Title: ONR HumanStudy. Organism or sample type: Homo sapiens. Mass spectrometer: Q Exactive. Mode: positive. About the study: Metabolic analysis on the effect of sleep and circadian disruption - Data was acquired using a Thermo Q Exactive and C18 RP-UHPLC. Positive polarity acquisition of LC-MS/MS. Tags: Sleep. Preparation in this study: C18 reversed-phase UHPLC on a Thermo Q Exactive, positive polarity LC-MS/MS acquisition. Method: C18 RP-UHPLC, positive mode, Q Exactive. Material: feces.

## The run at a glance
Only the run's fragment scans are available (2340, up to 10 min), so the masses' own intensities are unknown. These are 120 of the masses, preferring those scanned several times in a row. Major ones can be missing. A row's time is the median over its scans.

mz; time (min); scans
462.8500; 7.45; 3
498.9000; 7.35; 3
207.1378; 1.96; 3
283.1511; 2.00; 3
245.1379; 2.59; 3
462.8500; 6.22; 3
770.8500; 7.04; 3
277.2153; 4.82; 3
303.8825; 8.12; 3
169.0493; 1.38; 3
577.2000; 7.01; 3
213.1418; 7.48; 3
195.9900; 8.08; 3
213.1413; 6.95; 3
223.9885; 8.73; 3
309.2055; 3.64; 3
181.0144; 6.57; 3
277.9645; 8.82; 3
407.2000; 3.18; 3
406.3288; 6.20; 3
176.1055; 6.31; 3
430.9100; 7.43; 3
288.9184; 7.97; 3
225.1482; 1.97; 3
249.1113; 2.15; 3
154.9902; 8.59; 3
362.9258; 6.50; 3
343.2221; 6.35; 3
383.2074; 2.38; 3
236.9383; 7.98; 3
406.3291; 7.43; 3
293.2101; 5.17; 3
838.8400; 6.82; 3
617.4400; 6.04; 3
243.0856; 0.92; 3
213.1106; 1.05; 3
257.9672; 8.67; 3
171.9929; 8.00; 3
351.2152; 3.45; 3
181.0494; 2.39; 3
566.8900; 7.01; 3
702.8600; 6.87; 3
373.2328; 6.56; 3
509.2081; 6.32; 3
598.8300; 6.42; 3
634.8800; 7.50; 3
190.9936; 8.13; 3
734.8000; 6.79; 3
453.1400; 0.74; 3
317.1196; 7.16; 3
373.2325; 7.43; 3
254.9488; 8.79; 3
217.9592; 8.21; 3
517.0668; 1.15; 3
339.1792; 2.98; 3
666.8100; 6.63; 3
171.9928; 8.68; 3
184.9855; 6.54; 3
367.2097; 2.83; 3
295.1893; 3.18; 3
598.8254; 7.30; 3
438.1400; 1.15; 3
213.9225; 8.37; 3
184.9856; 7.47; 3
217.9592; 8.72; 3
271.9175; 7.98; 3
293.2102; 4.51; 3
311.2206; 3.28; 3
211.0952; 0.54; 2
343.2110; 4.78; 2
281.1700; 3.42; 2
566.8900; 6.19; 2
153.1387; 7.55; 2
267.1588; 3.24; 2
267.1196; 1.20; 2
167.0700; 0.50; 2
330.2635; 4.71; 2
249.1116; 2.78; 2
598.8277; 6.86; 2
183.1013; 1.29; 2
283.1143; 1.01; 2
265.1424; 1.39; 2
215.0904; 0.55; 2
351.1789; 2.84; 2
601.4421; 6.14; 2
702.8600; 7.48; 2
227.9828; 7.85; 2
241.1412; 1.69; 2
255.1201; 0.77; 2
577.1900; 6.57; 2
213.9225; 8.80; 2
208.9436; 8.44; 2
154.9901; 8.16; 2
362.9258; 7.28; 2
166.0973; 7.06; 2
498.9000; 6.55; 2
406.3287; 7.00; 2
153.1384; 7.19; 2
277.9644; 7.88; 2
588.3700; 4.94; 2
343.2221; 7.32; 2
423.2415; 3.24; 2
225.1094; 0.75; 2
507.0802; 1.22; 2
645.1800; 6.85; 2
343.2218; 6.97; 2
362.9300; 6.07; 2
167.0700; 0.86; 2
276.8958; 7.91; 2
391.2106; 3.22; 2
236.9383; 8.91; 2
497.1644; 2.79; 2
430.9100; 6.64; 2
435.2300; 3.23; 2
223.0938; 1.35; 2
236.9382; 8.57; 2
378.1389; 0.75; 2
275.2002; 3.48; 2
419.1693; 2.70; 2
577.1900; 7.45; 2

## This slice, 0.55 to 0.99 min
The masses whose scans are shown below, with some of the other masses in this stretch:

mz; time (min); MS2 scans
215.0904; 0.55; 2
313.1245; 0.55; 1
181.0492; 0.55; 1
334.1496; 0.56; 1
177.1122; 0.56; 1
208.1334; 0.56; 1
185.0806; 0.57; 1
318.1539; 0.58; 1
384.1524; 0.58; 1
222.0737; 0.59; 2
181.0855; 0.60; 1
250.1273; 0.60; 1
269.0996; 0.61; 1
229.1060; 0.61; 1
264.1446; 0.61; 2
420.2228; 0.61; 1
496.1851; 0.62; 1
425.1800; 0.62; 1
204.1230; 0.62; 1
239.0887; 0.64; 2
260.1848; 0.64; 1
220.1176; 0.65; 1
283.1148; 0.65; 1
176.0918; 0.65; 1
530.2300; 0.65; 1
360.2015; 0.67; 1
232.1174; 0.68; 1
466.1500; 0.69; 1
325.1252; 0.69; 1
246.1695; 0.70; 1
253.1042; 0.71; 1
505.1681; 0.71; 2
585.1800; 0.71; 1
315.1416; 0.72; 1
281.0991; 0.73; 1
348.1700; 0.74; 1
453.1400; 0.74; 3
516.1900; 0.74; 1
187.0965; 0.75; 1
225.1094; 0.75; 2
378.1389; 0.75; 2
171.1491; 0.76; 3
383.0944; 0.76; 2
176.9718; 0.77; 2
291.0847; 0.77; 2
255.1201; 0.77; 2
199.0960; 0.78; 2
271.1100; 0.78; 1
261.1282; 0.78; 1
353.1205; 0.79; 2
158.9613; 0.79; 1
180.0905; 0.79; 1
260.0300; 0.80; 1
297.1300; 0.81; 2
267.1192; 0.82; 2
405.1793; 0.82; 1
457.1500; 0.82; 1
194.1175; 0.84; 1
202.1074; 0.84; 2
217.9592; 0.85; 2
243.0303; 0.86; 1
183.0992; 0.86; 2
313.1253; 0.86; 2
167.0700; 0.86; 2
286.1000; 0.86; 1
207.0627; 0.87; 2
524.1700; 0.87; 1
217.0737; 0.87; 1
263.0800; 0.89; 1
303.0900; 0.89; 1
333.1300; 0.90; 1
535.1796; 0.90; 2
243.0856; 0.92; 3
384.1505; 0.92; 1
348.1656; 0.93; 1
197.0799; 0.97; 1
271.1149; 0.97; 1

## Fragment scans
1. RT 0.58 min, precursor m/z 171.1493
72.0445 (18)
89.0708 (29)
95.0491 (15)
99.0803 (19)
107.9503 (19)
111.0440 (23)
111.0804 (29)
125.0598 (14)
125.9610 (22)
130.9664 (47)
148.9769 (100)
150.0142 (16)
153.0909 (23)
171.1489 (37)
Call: Best ion formula, uncertain: C9H19N2O+. Some main peaks are unassigned, so the spectrum may be mixed.

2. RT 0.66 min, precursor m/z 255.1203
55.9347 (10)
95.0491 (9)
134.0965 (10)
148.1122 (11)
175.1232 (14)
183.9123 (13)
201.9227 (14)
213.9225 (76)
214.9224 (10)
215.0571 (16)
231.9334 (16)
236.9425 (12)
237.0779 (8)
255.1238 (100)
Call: Best ion formula, uncertain: C13H19O5+. The call may need more than this one scan. Some main peaks are unassigned, so the spectrum may be mixed.

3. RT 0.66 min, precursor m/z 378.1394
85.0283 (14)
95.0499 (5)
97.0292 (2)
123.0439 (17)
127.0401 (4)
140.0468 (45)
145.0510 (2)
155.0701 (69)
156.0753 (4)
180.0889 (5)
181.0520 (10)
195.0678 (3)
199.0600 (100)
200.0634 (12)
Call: [M+NH4]+ of C15H20O10: Glucosyringic acid, COc1cc(C(=O)O)cc(OC)c1OC1OC(CO)C(O)C(O)C1O, or an isomer much like it. Confidence 0.94. Class: Tannins.
Structure candidates for C15H20O10 [M+NH4]+, most likely first: Glucosyringic acid, COc1cc(C(=O)O)cc(OC)c1OC1OC(CO)C(O)C(O)C1O: 0.40 | Benzoic acid + 1O, 2MeO, O-Hex, COc1cc(C(=O)OC2OC(CO)C(O)C(O)C2O)cc(OC)c1O: 0.12 | none of these: 0.48
Annotated peaks: m/z 85.0283 C4H5O2+ | m/z 95.0499 C6H7O+ | m/z 123.0439 C7H7O2+ | m/z 155.0701 C8H11O3+ | m/z 199.0600 C9H11O5+

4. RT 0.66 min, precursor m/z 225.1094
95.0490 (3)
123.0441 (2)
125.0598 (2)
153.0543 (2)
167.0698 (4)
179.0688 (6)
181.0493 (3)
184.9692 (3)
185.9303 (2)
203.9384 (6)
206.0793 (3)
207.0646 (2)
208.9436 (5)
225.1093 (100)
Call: Likely formula C10H18O4 ([M+Na]+, ion C10H18NaO4+).

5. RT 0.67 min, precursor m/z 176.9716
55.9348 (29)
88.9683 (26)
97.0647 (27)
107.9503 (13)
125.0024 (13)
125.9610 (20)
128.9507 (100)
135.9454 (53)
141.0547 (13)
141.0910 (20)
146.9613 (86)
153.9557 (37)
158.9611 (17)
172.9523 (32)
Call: Reads as inorganic or metal-containing ion. Confidence 0.80.

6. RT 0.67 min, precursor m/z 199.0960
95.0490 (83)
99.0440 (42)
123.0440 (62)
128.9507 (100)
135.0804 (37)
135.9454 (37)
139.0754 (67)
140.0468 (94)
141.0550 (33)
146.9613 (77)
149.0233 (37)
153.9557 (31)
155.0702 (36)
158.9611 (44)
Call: Likely formula C10H14O4 ([M+H]+, ion C10H15O4+). Confidence 0.93.
Annotated peaks: m/z 95.0490 C6H7O+ | m/z 99.0440 C5H7O2+ | m/z 123.0440 C7H7O2+ (C3H8O2 lost) | m/z 139.0754 C8H11O2+ (C2H4O2 lost) | m/z 141.0550 C7H9O3+ (C3H6O lost) | m/z 155.0702 C8H11O3+ (C2H4O lost)

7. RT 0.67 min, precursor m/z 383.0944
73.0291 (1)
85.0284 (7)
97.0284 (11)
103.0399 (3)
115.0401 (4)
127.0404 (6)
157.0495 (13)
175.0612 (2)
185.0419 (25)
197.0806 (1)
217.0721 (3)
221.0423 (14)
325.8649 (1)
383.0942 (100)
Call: Comes out with scan 3, and the two masses fit one molecule, C15H20O10, as [M+NH4]+ there and [M+Na]+ here. So this ion is probably C15H20NaO10+.
Annotated peaks: m/z 73.0291 C3H5O2+ | m/z 85.0284 C4H5O2+ | m/z 97.0284 C5H5O2+ | m/z 103.0399 C4H7O3+ | m/z 115.0401 C5H7O3+ | m/z 157.0495 C7H9O4+ | m/z 175.0612 C7H11O5+ | m/z 185.0419 C6H10NaO5+ | m/z 197.0806 C10H13O4+ | m/z 217.0721 C9H13O6+ | m/z 221.0423 C9H10NaO5+ | m/z 383.0942 C15H20NaO10+ precursor

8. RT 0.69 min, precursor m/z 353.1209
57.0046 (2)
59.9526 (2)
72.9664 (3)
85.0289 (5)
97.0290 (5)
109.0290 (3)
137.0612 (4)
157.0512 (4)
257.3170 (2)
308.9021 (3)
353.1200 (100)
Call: Composition C15H22NaO8+; not identified further. Another ion of the same compound would help confirm this.

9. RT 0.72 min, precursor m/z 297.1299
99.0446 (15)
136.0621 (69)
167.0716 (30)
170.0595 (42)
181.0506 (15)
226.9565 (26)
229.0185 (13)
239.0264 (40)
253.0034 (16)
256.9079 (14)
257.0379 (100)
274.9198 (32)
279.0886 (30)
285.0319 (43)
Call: No confident formula. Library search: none.

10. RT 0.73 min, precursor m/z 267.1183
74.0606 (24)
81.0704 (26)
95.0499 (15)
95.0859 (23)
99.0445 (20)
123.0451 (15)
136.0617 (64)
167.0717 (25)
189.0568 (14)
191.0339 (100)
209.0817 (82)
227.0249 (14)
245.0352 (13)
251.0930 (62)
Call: By mass alone: 123.0451 C7H7O2+, 95.0859 C7H11+, 95.0499 C6H7O+, 81.0704 C6H9+, 74.0606 C3H8NO+. No confident formula. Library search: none.

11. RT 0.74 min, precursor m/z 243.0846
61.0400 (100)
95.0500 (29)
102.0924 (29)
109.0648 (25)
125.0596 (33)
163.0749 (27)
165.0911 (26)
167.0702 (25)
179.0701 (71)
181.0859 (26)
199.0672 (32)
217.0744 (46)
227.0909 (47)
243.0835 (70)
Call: Mass differences fit CH2O2 + H2O to 179.0701. No confident formula. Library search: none.

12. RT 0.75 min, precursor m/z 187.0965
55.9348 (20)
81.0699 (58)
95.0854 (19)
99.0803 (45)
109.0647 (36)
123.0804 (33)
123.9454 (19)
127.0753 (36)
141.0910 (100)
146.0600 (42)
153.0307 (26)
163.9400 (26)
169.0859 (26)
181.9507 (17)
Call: Likely formula C9H14O4 ([M+H]+, ion C9H15O4+). Confidence 0.89.
Annotated peaks: m/z 81.0699 C6H9+ | m/z 95.0854 C7H11+ (C2H4O4 lost) | m/z 99.0803 C6H11O+ (C3H4O3 lost) | m/z 109.0647 C7H9O+ (C2H6O3 lost) | m/z 127.0753 C7H11O2+ (C2H4O2 lost) | m/z 141.0910 C8H13O2+ (CH2O2 lost) | m/z 169.0859 C9H13O3+ (H2O lost)

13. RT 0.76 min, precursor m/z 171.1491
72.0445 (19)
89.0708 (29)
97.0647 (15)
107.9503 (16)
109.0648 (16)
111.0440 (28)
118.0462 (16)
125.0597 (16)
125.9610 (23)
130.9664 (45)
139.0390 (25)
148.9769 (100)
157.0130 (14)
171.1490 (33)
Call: Best ion formula, uncertain: C9H19N2O+. Some main peaks are unassigned, so the spectrum may be mixed.

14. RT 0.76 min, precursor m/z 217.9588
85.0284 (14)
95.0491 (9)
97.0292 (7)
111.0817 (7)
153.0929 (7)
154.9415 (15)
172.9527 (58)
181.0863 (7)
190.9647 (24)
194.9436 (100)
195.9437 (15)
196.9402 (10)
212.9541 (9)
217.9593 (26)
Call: Reads as iron adduct ion (FeC8H6N2S+). Confidence 0.87.

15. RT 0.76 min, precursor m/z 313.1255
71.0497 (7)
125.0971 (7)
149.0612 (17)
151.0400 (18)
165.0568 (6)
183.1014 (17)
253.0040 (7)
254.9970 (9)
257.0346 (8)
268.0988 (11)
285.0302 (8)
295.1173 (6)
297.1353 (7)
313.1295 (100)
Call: Mass differences fit H2O to 295.1173. No confident formula. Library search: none.

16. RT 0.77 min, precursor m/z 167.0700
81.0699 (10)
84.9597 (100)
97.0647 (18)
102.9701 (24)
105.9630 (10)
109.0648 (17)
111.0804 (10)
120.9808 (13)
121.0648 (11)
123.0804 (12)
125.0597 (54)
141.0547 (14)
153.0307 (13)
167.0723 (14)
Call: Composition C9H11O3+; not identified further.

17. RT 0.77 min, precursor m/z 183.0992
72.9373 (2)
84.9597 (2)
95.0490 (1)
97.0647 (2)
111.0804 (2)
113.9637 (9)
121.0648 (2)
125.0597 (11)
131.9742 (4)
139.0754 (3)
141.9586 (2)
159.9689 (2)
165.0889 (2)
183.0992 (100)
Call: Likely dacarbazine, CN(C)N=Nc1[nH]cnc1C(N)=O or a close isomer (C6H10N6O, [M+H]+).

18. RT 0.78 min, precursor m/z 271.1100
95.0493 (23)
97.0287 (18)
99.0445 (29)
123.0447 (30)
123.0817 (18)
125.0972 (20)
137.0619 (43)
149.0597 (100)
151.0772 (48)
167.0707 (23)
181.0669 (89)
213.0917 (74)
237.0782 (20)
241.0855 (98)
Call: No confident formula. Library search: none.

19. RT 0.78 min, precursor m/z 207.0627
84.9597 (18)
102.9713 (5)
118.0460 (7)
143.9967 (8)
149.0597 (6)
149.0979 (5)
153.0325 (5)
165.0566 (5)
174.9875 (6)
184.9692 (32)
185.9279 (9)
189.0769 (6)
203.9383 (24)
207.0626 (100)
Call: Mass differences fit 3 H2O to 153.0325. No confident formula. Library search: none.

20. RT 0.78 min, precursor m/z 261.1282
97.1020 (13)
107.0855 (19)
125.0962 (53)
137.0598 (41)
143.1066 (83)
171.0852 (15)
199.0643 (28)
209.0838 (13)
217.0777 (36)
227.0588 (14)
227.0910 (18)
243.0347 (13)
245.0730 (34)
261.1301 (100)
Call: By mass alone: 107.0855 C8H11+, 97.1020 C7H13+. No confident formula. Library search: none.

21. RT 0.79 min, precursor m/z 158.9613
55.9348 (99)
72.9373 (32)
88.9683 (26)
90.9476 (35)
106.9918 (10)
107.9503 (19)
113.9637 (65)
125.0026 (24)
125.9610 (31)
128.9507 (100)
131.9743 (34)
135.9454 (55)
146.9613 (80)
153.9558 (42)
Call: Reads as salt cluster ion. Confidence 0.80.

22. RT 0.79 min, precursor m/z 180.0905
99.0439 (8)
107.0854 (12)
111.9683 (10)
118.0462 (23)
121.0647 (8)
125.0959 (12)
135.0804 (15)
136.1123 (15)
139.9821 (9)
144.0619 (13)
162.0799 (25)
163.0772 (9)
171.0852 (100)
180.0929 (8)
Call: Mass differences fit H2O to 162.0799. By mass alone: 107.0854 C8H11+. No confident formula. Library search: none.

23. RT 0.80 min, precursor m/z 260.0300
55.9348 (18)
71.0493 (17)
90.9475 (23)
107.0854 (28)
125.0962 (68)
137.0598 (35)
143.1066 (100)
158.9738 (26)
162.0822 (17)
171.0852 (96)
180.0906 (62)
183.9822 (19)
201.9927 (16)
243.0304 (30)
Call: By mass alone: 107.0854 C8H11+. No confident formula. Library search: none.

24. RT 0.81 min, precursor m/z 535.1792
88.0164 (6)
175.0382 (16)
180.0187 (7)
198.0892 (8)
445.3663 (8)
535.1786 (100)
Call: Likely formula C24H32O12 ([M+Na]+, ion C24H32NaO12+). This scan alone may not settle the call. Confidence 0.72.
Annotated peaks: m/z 175.0382 C10H7O3+ | m/z 535.1786 C24H32NaO12+ precursor

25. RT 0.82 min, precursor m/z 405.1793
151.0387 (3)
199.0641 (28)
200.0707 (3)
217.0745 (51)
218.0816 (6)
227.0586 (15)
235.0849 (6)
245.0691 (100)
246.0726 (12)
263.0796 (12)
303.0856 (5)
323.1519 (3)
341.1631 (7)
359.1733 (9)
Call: Candidate ion formulas, none certain: C16H29N4O6S+ 0.11. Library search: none.

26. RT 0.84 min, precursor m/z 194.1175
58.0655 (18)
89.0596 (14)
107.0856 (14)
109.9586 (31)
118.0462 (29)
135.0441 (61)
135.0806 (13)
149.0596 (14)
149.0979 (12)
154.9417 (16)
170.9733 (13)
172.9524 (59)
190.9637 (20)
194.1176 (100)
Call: Likely formula C11H15NO2 ([M+H]+, ion C11H16NO2+).

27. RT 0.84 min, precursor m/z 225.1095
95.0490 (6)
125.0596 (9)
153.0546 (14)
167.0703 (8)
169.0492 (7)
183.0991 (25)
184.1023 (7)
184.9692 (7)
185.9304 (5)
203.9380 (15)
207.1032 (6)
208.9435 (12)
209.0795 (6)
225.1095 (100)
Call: Likely formula C10H18O4 ([M+Na]+, ion C10H18NaO4+).

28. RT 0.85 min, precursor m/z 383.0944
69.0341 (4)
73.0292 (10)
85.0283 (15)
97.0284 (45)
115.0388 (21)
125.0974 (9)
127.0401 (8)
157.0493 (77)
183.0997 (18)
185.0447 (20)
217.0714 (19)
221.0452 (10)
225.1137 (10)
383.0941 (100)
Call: Appears at about the same time as scan 3, and together they fit one molecule, C15H20O10, as [M+NH4]+ there and [M+Na]+ here. That would make the ion C15H20NaO10+.
Annotated peaks: m/z 69.0341 C4H5O+ | m/z 73.0292 C3H5O2+ | m/z 85.0283 C4H5O2+ | m/z 97.0284 C5H5O2+ | m/z 115.0388 C5H7O3+ | m/z 127.0401 C6H7O3+ | m/z 157.0493 C7H9O4+ | m/z 183.0997 C8H16NaO3+ | m/z 185.0447 C8H9O5+ | m/z 217.0714 C9H13O6+ | m/z 221.0452 C11H9O5+ | m/z 225.1137 C12H17O4+ | m/z 383.0941 C15H20NaO10+ precursor

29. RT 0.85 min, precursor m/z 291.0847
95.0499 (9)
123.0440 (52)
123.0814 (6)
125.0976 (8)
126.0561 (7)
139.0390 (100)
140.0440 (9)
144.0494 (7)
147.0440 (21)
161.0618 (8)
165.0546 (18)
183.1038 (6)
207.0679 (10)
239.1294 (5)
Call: Likely epicatechin, Oc1cc(O)c2c(c1)OC(c1ccc(O)c(O)c1)C(O)C2 (C15H14O6, [M+H]+). Confidence 0.81. Class: Flavonoids.
Structure candidates for C15H14O6 [M+H]+, most likely first: epicatechin, Oc1cc(O)c2c(c1)OC(c1ccc(O)c(O)c1)C(O)C2: 0.81 | none of these: 0.19
Annotated peaks: m/z 95.0499 C6H7O+ | m/z 123.0440 C7H7O2+ | m/z 139.0390 C7H7O3+ | m/z 147.0440 C9H7O2+ | m/z 165.0546 C9H9O3+

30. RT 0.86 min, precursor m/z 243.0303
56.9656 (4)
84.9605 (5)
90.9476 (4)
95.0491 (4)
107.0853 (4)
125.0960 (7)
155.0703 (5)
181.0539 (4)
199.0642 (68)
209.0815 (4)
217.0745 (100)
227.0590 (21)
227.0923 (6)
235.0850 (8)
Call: Reads as iron adduct ion (FeC7H13N3O3+). Confidence 0.73.

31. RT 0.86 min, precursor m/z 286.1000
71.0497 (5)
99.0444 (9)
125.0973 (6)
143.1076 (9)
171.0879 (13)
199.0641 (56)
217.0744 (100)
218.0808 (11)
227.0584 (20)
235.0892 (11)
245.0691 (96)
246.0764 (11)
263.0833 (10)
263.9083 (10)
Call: No confident formula. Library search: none.

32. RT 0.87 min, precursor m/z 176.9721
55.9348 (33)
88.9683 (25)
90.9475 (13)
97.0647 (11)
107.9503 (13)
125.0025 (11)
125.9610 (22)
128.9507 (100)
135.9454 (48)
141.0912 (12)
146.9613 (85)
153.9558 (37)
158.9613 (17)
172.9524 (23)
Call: Reads as inorganic or metal-containing ion. Confidence 0.80.

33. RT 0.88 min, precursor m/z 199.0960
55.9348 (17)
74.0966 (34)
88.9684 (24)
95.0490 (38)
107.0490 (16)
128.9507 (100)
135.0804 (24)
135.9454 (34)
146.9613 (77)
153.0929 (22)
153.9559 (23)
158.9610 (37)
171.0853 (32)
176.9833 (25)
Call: Composition C10H15O4+; not identified further. This scan alone may not settle the call. Some main peaks are unassigned, so the spectrum may be mixed.

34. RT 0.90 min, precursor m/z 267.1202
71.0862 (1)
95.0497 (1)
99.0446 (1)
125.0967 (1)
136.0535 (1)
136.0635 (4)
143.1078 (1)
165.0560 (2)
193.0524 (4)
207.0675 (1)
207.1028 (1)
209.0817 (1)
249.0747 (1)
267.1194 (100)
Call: By mass alone: 143.1078 C8H15O2+, 71.0862 C5H11+. No confident formula. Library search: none.

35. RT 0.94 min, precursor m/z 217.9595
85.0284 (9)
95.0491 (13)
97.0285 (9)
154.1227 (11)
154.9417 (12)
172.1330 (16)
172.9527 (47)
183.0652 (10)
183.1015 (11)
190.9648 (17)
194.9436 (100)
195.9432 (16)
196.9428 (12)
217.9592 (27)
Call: Reads as iron adduct ion (FeC8H6N2S+). Confidence 0.87.

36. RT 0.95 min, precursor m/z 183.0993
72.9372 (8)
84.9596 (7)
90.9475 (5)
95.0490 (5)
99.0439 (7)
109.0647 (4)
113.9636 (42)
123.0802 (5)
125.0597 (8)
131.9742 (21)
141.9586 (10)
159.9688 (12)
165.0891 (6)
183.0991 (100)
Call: Best ion formula, uncertain: C6H11N6O+. This scan alone may not settle the call.

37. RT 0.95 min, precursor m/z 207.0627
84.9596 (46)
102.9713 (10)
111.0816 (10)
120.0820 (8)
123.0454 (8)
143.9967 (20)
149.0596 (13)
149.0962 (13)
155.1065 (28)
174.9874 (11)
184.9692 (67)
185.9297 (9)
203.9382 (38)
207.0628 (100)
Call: By mass alone: 111.0816 C7H11O+. No confident formula. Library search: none.

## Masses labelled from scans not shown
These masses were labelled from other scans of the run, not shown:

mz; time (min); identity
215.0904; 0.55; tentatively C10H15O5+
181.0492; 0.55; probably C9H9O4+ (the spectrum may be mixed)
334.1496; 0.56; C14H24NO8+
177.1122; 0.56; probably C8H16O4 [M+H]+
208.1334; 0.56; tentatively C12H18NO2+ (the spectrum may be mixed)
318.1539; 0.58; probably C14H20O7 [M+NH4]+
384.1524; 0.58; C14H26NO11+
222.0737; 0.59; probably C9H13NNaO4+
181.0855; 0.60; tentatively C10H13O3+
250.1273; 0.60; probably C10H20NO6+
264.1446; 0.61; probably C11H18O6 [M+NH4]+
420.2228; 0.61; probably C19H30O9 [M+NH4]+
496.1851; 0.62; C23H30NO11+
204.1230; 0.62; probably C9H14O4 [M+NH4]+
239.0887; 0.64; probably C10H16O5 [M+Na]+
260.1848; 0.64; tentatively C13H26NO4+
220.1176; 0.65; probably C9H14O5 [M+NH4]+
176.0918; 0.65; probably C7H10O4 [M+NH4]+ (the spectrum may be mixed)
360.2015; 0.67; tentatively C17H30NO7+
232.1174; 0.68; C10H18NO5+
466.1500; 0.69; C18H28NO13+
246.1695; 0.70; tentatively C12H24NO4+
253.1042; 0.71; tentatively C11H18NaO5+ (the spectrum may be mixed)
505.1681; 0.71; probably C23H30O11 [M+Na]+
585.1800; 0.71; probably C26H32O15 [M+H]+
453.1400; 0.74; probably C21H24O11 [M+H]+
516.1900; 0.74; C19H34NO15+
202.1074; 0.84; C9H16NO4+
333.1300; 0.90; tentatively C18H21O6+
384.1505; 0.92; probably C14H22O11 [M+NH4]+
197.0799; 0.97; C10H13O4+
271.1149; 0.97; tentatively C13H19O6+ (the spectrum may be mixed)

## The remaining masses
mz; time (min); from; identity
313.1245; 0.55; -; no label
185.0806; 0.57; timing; probably [M+H-H2O]+ of the molecule that gives 220.1176 (C9H14O5)
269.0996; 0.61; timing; probably [M+Na]+ of the molecule that gives 264.1446 (C11H18O6)
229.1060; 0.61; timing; probably [M+H-H2O]+ of the molecule that gives 264.1446 (C11H18O6)
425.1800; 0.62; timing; probably [M+Na]+ of the molecule that gives 420.2228 (C19H30O9)
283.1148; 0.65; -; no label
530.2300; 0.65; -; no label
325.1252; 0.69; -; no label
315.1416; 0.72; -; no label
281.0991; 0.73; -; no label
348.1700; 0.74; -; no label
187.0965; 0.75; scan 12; probably C9H14O4 [M+H]+
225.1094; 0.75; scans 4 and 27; probably C10H18O4 [M+Na]+
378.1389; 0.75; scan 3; Glucosyringic acid or an isomer, C15H20O10 [M+NH4]+
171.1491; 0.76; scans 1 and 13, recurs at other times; tentatively C9H19N2O+ (the spectrum may be mixed) (perhaps background, or a peak's tail)
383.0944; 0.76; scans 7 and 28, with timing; probably [M+Na]+ of the molecule that gives 378.1389 (Glucosyringic acid or an isomer)
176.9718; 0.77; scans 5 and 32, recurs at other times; probably an inorganic or metal-containing ion (perhaps background, or a peak's tail)
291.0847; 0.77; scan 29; likely epicatechin, C15H14O6 [M+H]+
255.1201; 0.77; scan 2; tentatively C13H19O5+ (the spectrum may be mixed)
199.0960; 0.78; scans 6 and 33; probably C10H14O4 [M+H]+
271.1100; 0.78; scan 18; no label
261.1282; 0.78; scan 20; no label
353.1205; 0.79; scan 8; probably C15H22NaO8+
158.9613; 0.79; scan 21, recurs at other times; probably a salt cluster ion (perhaps background, or a peak's tail)
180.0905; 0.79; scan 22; no label
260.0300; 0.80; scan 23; no label
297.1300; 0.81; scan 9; no label
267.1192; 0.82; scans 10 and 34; no label
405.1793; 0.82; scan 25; no label
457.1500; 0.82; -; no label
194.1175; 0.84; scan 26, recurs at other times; probably C11H15NO2 [M+H]+ (perhaps background, or a peak's tail)
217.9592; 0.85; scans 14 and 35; probably an iron adduct ion
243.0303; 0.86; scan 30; probably an iron adduct ion
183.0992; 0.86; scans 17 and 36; likely dacarbazine or an isomer, C6H10N6O [M+H]+
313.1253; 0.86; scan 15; no label
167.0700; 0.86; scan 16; probably C9H11O3+
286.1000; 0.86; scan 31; no label
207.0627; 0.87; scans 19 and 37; no label
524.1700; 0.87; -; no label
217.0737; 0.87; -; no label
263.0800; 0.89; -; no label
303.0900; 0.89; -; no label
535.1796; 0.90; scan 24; probably C24H32O12 [M+Na]+
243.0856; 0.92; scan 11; no label
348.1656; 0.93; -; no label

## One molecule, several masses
- At 0.61 min, 3 masses probably come from one molecule, C11H18O6: 264.1446 [M+NH4]+, 269.0996 [M+Na]+ and 229.1060 [M+H-H2O]+.
- At 0.61 min, 2 masses probably come from one molecule, C19H30O9: 420.2228 [M+NH4]+ and 425.1800 [M+Na]+.
- At 0.65 min, 2 masses probably come from one molecule, C9H14O5: 220.1176 [M+NH4]+ and 185.0806 [M+H-H2O]+.
- At 0.75 min, 2 masses probably come from one molecule, Glucosyringic acid or an isomer (C15H20O10): 378.1389 [M+NH4]+ and 383.0944 [M+Na]+.